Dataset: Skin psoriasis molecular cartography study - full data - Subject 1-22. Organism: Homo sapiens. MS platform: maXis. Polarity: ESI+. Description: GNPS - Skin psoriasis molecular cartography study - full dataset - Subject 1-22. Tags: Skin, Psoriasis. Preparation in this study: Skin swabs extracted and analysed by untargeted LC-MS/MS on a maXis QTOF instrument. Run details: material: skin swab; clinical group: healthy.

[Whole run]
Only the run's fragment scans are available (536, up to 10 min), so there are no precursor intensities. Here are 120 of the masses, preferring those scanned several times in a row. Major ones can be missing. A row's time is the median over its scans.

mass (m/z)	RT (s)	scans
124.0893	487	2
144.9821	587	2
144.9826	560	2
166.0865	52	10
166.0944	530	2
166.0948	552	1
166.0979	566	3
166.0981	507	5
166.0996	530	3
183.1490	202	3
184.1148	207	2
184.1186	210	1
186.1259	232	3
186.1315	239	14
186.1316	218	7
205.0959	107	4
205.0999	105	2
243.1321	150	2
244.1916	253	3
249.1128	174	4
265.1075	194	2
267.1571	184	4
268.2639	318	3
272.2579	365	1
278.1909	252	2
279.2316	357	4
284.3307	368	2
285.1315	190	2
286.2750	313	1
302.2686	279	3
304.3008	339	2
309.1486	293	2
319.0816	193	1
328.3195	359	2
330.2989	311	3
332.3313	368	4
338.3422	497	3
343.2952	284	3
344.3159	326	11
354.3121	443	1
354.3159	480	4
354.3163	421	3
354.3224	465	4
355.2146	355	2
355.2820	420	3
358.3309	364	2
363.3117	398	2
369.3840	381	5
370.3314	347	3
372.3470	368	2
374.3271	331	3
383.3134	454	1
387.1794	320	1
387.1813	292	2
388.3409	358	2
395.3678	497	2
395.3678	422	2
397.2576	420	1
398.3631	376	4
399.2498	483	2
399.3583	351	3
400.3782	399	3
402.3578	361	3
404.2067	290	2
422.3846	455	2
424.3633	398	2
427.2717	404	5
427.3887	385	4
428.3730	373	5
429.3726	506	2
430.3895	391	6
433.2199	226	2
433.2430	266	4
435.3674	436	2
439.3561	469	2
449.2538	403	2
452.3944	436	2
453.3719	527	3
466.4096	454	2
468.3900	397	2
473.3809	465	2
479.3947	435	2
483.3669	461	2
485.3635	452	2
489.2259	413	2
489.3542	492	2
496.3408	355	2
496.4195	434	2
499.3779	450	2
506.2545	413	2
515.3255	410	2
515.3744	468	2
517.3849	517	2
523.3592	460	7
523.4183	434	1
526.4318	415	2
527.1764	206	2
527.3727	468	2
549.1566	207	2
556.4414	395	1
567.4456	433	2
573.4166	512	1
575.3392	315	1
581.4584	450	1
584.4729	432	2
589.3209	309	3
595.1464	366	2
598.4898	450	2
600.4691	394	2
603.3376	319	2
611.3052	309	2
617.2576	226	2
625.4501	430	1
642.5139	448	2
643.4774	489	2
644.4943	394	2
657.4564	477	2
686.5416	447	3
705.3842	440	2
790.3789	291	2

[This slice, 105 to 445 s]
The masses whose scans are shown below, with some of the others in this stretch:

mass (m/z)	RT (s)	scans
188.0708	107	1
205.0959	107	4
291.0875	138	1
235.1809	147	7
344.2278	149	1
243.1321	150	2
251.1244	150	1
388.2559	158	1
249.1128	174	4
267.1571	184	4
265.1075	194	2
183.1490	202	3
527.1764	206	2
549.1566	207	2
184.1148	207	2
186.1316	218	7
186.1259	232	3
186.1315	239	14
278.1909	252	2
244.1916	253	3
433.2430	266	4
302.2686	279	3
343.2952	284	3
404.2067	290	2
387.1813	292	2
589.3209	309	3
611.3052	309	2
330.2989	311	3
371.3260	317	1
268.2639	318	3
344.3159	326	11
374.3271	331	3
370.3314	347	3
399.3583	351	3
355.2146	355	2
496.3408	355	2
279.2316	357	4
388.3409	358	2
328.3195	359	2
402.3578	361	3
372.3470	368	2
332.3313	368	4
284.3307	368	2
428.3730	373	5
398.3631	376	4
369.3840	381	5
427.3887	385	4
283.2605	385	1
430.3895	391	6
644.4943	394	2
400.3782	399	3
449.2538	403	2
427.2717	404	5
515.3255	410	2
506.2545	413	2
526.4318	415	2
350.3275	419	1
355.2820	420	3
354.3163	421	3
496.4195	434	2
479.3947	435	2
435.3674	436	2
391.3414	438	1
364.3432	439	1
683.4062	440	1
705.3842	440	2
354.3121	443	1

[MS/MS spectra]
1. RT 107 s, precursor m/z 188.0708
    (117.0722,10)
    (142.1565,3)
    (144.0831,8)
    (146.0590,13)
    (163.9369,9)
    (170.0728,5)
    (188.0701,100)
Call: Ion formula C11H10NO2+; adduct and structure open.

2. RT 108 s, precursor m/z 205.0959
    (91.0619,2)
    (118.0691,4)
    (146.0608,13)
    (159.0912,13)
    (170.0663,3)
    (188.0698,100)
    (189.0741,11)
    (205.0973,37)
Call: Putatively Tryptophan (C11H12N2O2, [M+H]+): NC(Cc1c[nH]c2ccccc12)C(=O)O Could also be O=C(O)CNCc1c[nH]c2ccccc12.
Peak assignments: 205.0973 precursor; 188.0698 C11H10NO2+ (NH3 lost); 159.0912 C10H11N2+ (CH2O2 lost); 146.0608 C9H8NO+ (C2H5NO lost)

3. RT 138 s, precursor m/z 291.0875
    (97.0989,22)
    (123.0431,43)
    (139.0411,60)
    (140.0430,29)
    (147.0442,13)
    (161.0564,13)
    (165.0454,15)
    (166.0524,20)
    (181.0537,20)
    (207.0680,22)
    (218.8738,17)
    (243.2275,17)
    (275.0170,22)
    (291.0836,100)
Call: Tentative composition C15H15O6+. Some main peaks are unassigned, so the spectrum may be mixed.

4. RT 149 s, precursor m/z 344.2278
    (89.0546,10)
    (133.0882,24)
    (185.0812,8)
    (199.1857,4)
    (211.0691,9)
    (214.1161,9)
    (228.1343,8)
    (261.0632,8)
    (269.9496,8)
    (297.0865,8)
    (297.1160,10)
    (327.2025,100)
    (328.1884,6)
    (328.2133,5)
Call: Ion formula C14H34NO8+; adduct and structure open. Likely class: Organooxygen compounds. This scan alone may not settle the call.
Peak assignments: 327.2025 C14H31O8+ (NH3 lost); 185.0812 C9H13O4+

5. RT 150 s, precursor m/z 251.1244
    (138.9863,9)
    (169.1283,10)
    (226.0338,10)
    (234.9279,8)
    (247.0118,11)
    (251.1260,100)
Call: Tentative composition C12H20NaO4+. This scan alone may not settle the call.

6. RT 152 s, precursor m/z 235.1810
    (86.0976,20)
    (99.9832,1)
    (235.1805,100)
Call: C14H23N2O+; most likely C14H22N2O as [M+H]+. No structure assigned. This scan alone may not settle the call.
Peak assignments: 235.1805 precursor; 86.0976 C5H12N+ (C9H11NO lost)

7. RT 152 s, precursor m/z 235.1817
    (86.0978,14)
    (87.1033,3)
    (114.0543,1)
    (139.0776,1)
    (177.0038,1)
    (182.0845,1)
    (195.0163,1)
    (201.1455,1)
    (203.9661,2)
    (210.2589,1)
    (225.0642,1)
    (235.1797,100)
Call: Ion formula C14H23N2O+; adduct and structure open. This scan alone may not settle the call.

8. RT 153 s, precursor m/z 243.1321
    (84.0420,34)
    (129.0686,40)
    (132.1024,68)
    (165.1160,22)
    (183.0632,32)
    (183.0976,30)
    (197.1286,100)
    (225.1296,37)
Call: Fragments with one fitting formula: 132.1024 C6H14NO2+. Ranked ion formulas (unconfirmed): C11H19N2O4+ 0.49. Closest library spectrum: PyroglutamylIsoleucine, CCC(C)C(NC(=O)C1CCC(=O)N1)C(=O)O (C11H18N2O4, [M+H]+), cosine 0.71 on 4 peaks; too weak to name it.

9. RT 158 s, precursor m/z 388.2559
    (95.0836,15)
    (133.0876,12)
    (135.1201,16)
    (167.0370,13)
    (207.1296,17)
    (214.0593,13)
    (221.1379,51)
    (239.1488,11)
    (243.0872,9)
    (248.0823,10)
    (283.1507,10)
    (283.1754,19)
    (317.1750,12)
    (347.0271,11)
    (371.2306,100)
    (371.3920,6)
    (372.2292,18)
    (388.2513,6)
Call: Ion formula C16H38NO9+; adduct and structure open. This scan alone may not settle the call. Some main peaks are unassigned, so the spectrum may be mixed.

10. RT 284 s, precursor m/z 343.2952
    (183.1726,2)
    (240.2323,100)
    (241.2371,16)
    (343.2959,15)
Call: Ion formula C19H39N2O3+; adduct and structure open.
Peak assignments: 343.2959 precursor; 240.2323 C15H30NO+ (C4H9NO2 lost)

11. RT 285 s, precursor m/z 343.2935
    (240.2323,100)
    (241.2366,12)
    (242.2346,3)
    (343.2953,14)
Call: Ion formula C19H39N2O3+; adduct and structure open.
Peak assignments: 343.2953 precursor; 240.2323 C15H30NO+ (C4H9NO2 lost)

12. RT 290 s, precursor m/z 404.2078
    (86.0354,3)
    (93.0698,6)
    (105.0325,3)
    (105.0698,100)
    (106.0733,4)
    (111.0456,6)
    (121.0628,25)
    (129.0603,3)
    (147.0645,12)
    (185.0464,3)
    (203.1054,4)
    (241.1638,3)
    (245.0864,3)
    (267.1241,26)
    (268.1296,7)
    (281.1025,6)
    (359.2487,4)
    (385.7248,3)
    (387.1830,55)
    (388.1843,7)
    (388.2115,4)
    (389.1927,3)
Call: C22H30NO6+; most likely C22H26O6 as [M+NH4]+. No structure assigned.
Peak assignments: 281.1025 C14H17O6+ (C8H13N lost); 267.1241 C14H19O5+ (C8H11NO lost); 203.1054 C13H15O2+; 147.0645 C6H11O4+; 105.0698 C8H9+; 93.0698 C7H9+
Candidates for C22H26O6 [M+NH4]+, with the chance of each: Cc1ccc(C2OC3COC(c4ccc(C)cc4)OC3C(C(O)CO)O2)cc1: 47%; Cc1cccc(C2OC3COC(c4cccc(C)c4)OC3C(C(O)CO)O2)c1: 6%; Cc1ccccc1C1OC2COC(c3ccccc3C)OC2C(C(O)CO)O1: 5%; Cc1ccc(C2OCC(C3OC(c4ccc(C)cc4)OC3C(O)CO)O2)cc1: 4%; none of these: 38%

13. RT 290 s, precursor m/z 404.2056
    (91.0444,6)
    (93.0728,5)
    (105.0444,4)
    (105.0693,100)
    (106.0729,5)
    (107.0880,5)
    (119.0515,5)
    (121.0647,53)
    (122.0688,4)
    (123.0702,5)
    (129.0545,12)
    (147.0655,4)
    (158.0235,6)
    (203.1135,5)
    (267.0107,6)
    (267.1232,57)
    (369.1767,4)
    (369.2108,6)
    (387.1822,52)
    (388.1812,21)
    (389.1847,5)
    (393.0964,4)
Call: C22H30NO6+; most likely C22H26O6 as [M+NH4]+. No structure assigned.
Peak assignments: 387.1822 C22H27O6+ (NH3 lost); 267.1232 C14H19O5+ (C8H11NO lost); 147.0655 C6H11O4+; 129.0545 C6H9O3+; 121.0647 C8H9O+; 105.0693 C8H9+
Candidates for C22H26O6 [M+NH4]+, with the chance of each: Cc1ccc(C2OC3COC(c4ccc(C)cc4)OC3C(C(O)CO)O2)cc1: 47%; Cc1cccc(C2OC3COC(c4cccc(C)c4)OC3C(C(O)CO)O2)c1: 6%; Cc1ccccc1C1OC2COC(c3ccccc3C)OC2C(C(O)CO)O1: 5%; Cc1ccc(C2OCC(C3OC(c4ccc(C)cc4)OC3C(O)CO)O2)cc1: 4%; none of these: 38%

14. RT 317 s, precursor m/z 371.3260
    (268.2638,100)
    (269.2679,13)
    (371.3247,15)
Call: Ion formula C21H43N2O3+; adduct and structure open.
Peak assignments: 371.3247 precursor; 268.2638 C17H34NO+ (C4H9NO2 lost)

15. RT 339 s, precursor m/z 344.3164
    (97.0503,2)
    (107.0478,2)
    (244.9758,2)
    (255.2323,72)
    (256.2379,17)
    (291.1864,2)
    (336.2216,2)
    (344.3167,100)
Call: Ion formula C20H42NO3+; adduct and structure open.
Peak assignments: 344.3167 precursor; 255.2323 C16H31O2+ (C4H11NO lost)

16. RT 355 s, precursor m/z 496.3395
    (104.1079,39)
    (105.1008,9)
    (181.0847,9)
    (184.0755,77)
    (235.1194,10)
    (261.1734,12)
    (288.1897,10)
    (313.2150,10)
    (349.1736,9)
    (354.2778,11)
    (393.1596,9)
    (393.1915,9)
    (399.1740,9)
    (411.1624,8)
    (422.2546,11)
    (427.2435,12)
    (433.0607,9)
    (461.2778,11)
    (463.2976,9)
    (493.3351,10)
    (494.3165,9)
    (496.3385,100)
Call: Ion formula C24H51NO7P+; adduct and structure open.
Peak assignments: 496.3385 precursor; 354.2778 C17H41NO4P+ (C7H10O3 lost); 313.2150 C14H34O5P+ (C10H17NO2 lost); 261.1734 C16H23NO2+•; 235.1194 C13H17NO3+•; 184.0755 C12H10NO+; 181.0847 C10H13O3+; 104.1079 C5H14NO+

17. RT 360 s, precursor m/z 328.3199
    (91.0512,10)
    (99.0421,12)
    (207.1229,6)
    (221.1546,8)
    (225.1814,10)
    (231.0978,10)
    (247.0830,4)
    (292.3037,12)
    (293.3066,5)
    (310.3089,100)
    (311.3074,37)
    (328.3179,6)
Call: Ion formula C20H42NO2+; adduct and structure open.
Peak assignments: 328.3179 precursor; 310.3089 C20H40NO+ (H2O lost)

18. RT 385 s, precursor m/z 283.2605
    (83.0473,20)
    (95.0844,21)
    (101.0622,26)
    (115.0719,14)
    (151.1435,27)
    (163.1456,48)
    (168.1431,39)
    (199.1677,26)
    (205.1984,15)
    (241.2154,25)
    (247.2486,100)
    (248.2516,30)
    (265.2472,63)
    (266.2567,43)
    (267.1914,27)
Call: Ion formula C18H35O2+; adduct and structure open. This scan alone may not settle the call. Some main peaks are unassigned, so the spectrum may be mixed.

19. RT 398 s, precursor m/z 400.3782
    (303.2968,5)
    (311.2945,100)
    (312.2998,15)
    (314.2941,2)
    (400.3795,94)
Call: Ion formula C24H50NO3+; adduct and structure open.
Peak assignments: 400.3795 precursor; 311.2945 C20H39O2+ (C4H11NO lost)

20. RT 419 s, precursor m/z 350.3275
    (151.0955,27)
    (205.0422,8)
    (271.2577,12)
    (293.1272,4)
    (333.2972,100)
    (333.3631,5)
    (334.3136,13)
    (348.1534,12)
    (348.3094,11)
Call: C19H44NO4+; most likely C19H40O4 as [M+NH4]+. No structure assigned.
Peak assignments: 333.2972 C19H41O4+ (NH3 lost); 151.0955 C6H15O4+ (C13H29N lost)
Candidates for C19H40O4 [M+NH4]+, with the chance of each: 2-[2-(2-tridecoxyethoxy)ethoxy]ethanol, CCCCCCCCCCCCCOCCOCCOCCO: 50%; 2-[2-[2-(11-methyldodecoxy)ethoxy]ethoxy]ethanol, CC(C)CCCCCCCCCCOCCOCCOCCO: 8%; none of these: 42%

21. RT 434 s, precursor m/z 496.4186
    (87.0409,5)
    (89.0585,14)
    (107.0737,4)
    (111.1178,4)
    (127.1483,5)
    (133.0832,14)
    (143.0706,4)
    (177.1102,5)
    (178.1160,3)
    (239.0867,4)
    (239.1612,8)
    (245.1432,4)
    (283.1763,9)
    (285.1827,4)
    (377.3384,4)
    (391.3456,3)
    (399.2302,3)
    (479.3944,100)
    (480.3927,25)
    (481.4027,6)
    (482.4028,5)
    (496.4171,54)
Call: Ion formula C26H58NO7+; adduct and structure open.
Peak assignments: 496.4171 precursor; 480.3927 C25H54NO7+ (CH4 lost); 479.3944 C26H55O7+ (NH3 lost); 377.3384 C25H45O2+; 283.1763 C12H27O7+; 143.0706 C7H11O3+; 127.1483 C9H19+; 111.1178 C8H15+

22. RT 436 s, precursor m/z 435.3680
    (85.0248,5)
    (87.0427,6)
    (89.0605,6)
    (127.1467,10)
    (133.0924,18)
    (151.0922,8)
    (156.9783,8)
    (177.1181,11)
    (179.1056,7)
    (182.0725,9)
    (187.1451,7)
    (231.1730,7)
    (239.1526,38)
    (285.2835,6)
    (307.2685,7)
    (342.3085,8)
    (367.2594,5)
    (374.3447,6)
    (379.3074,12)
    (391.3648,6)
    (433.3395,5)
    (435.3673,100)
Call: Tentative composition C24H51O6+. This scan alone may not settle the call.

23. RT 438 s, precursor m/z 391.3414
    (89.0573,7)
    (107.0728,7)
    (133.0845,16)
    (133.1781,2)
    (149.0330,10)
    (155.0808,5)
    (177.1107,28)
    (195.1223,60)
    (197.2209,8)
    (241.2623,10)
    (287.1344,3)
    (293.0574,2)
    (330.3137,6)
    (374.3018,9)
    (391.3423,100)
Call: C22H47O5+; most likely C22H46O5 as [M+H]+. No structure assigned. Likely class: Organooxygen compounds. This scan alone may not settle the call.
Peak assignments: 391.3423 precursor; 195.1223 C8H19O5+ (C14H28 lost)
Candidates for C22H46O5 [M+H]+, with the chance of each: 2-[2-[2-(2-tetradecoxyethoxy)ethoxy]ethoxy]ethanol, CCCCCCCCCCCCCCOCCOCCOCCOCCO: 47%; none of these: 53%

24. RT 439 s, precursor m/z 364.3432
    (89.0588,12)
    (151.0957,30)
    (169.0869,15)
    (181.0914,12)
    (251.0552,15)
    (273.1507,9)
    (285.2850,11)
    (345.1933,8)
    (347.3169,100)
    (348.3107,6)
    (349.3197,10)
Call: C20H46NO4+; most likely C20H42O4 as [M+NH4]+. No structure assigned.
Peak assignments: 348.3107 C19H42NO4+ (CH4 lost); 347.3169 C20H43O4+ (NH3 lost); 151.0957 C6H15O4+
Candidates for C20H42O4 [M+NH4]+, with the chance of each: 2-[2-(2-tetradecoxyethoxy)ethoxy]ethanol, CCCCCCCCCCCCCCOCCOCCOCCO: 51%; none of these: 49%

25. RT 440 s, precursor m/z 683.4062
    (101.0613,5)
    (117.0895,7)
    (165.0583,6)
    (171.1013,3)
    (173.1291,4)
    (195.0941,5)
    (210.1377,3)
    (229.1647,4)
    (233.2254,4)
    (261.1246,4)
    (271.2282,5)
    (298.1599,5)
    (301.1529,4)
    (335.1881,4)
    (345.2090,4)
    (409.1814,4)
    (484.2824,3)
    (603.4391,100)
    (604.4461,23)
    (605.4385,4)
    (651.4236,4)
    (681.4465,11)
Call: Tentative composition C31H64NaO12S+. This scan alone may not settle the call.
Peak assignments: 651.4236 C31H64NaO12+ (S lost); 603.4391 C31H64NaO9+ (SO3 lost); 271.2282 C16H31O3+; 165.0583 C6H13O3S+
Candidates for C31H64O12S [M+Na]+, with the chance of each: CCCCCCCCCCCCCCCOCCOCCOCCOCCOCCOCCOCCOCCOS(=O)(=O)O (in silico): 12%; none of these: 88%

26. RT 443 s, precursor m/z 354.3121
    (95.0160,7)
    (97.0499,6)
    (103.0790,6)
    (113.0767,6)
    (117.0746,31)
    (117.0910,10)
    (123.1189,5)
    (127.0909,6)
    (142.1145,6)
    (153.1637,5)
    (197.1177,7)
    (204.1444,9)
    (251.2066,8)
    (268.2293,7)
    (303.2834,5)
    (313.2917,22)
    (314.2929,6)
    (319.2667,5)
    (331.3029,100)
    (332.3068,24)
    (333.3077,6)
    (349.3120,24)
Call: Fragments with one fitting formula: 153.1637 C11H21+, 97.0499 C3H5N4+.

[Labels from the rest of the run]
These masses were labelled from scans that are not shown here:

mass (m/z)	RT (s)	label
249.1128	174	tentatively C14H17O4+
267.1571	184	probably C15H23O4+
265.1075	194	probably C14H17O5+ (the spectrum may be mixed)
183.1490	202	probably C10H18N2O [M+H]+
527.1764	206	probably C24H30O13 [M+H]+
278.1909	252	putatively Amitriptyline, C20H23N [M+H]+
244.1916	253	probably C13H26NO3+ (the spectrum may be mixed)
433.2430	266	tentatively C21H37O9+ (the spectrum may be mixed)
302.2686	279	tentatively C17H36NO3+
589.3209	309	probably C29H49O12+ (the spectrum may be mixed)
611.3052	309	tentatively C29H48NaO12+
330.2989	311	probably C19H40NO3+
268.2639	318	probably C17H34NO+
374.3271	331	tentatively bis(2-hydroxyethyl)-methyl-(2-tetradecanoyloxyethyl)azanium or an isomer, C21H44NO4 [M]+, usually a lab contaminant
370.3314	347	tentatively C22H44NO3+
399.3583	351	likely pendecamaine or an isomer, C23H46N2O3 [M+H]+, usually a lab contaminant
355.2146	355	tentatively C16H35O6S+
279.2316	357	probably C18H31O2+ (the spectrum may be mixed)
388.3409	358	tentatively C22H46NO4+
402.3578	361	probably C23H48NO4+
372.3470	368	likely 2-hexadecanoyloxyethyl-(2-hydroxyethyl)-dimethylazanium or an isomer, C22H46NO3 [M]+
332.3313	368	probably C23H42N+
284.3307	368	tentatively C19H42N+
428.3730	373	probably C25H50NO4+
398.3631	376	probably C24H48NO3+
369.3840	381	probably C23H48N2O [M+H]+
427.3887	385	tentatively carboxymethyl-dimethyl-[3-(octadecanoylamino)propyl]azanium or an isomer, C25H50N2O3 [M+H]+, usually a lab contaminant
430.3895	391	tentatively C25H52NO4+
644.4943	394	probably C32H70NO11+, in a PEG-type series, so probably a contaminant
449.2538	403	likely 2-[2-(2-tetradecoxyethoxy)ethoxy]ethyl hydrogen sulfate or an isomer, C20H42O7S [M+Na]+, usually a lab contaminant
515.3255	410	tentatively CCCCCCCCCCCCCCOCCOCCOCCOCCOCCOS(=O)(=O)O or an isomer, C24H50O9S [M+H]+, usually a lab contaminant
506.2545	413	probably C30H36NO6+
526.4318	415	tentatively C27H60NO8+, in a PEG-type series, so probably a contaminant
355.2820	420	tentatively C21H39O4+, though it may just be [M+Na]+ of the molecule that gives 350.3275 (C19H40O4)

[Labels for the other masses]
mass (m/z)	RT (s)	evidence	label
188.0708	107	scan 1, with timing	probably [M+H-NH3]+ of the molecule that gives 205.0959 (putatively Tryptophan or an isomer)
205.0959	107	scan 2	putatively Tryptophan or an isomer, C11H12N2O2 [M+H]+
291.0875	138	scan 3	tentatively C15H15O6+ (the spectrum may be mixed)
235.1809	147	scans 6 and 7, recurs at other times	probably C14H22N2O [M+H]+ (perhaps background, or a peak's tail)
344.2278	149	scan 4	probably C14H34NO8+
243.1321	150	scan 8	not assigned
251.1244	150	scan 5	tentatively C12H20NaO4+
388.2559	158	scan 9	probably C16H38NO9+ (the spectrum may be mixed)
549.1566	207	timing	probably [M+Na]+ of the molecule that gives 527.1764 (C24H30O13)
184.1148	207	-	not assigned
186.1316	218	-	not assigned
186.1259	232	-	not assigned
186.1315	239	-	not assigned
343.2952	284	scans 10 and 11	C19H39N2O3+
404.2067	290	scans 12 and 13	probably C22H26O6 [M+NH4]+
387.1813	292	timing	probably [M+H]+ of the molecule that gives 404.2067 (C22H26O6)
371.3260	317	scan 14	C21H43N2O3+
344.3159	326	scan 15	C20H42NO3+
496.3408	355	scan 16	C24H51NO7P+
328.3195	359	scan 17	C20H42NO2+
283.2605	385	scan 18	probably C18H35O2+ (the spectrum may be mixed)
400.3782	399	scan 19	C24H50NO3+
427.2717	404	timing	probably [M+H]+ of the molecule that gives 449.2538 (C20H42O7S), usually a lab contaminant
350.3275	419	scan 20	probably C19H40O4 [M+NH4]+
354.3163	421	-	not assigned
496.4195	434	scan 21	C26H58NO7+, in a PEG-type series, so probably a contaminant
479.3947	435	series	likely a PEG-type polymer or detergent, one of a series with steps of C2H4O
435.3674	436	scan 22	tentatively C24H51O6+, in a PEG-type series, so probably a contaminant
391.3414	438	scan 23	probably C22H46O5 [M+H]+, in a PEG-type series, so probably a contaminant
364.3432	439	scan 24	probably C20H42O4 [M+NH4]+
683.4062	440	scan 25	tentatively C31H64NaO12S+
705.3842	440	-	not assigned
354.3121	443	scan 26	not assigned

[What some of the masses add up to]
- At 107 s, 2 masses probably come from one molecule, putatively Tryptophan or an isomer (C11H12N2O2): 205.0959 [M+H]+ and 188.0708 [M+H-NH3]+.
- At 206 s, 2 masses probably come from one molecule, C24H30O13: 527.1764 [M+H]+ and 549.1566 [M+Na]+.
- At 290 s, 2 masses probably come from one molecule, C22H26O6: 404.2067 [M+NH4]+ and 387.1813 [M+H]+.
- At 403 s, 2 masses probably come from one molecule, likely 2-[2-(2-tetradecoxyethoxy)ethoxy]ethyl hydrogen sulfate or an isomer (C20H42O7S), usually a lab contaminant: 449.2538 [M+Na]+ and 427.2717 [M+H]+.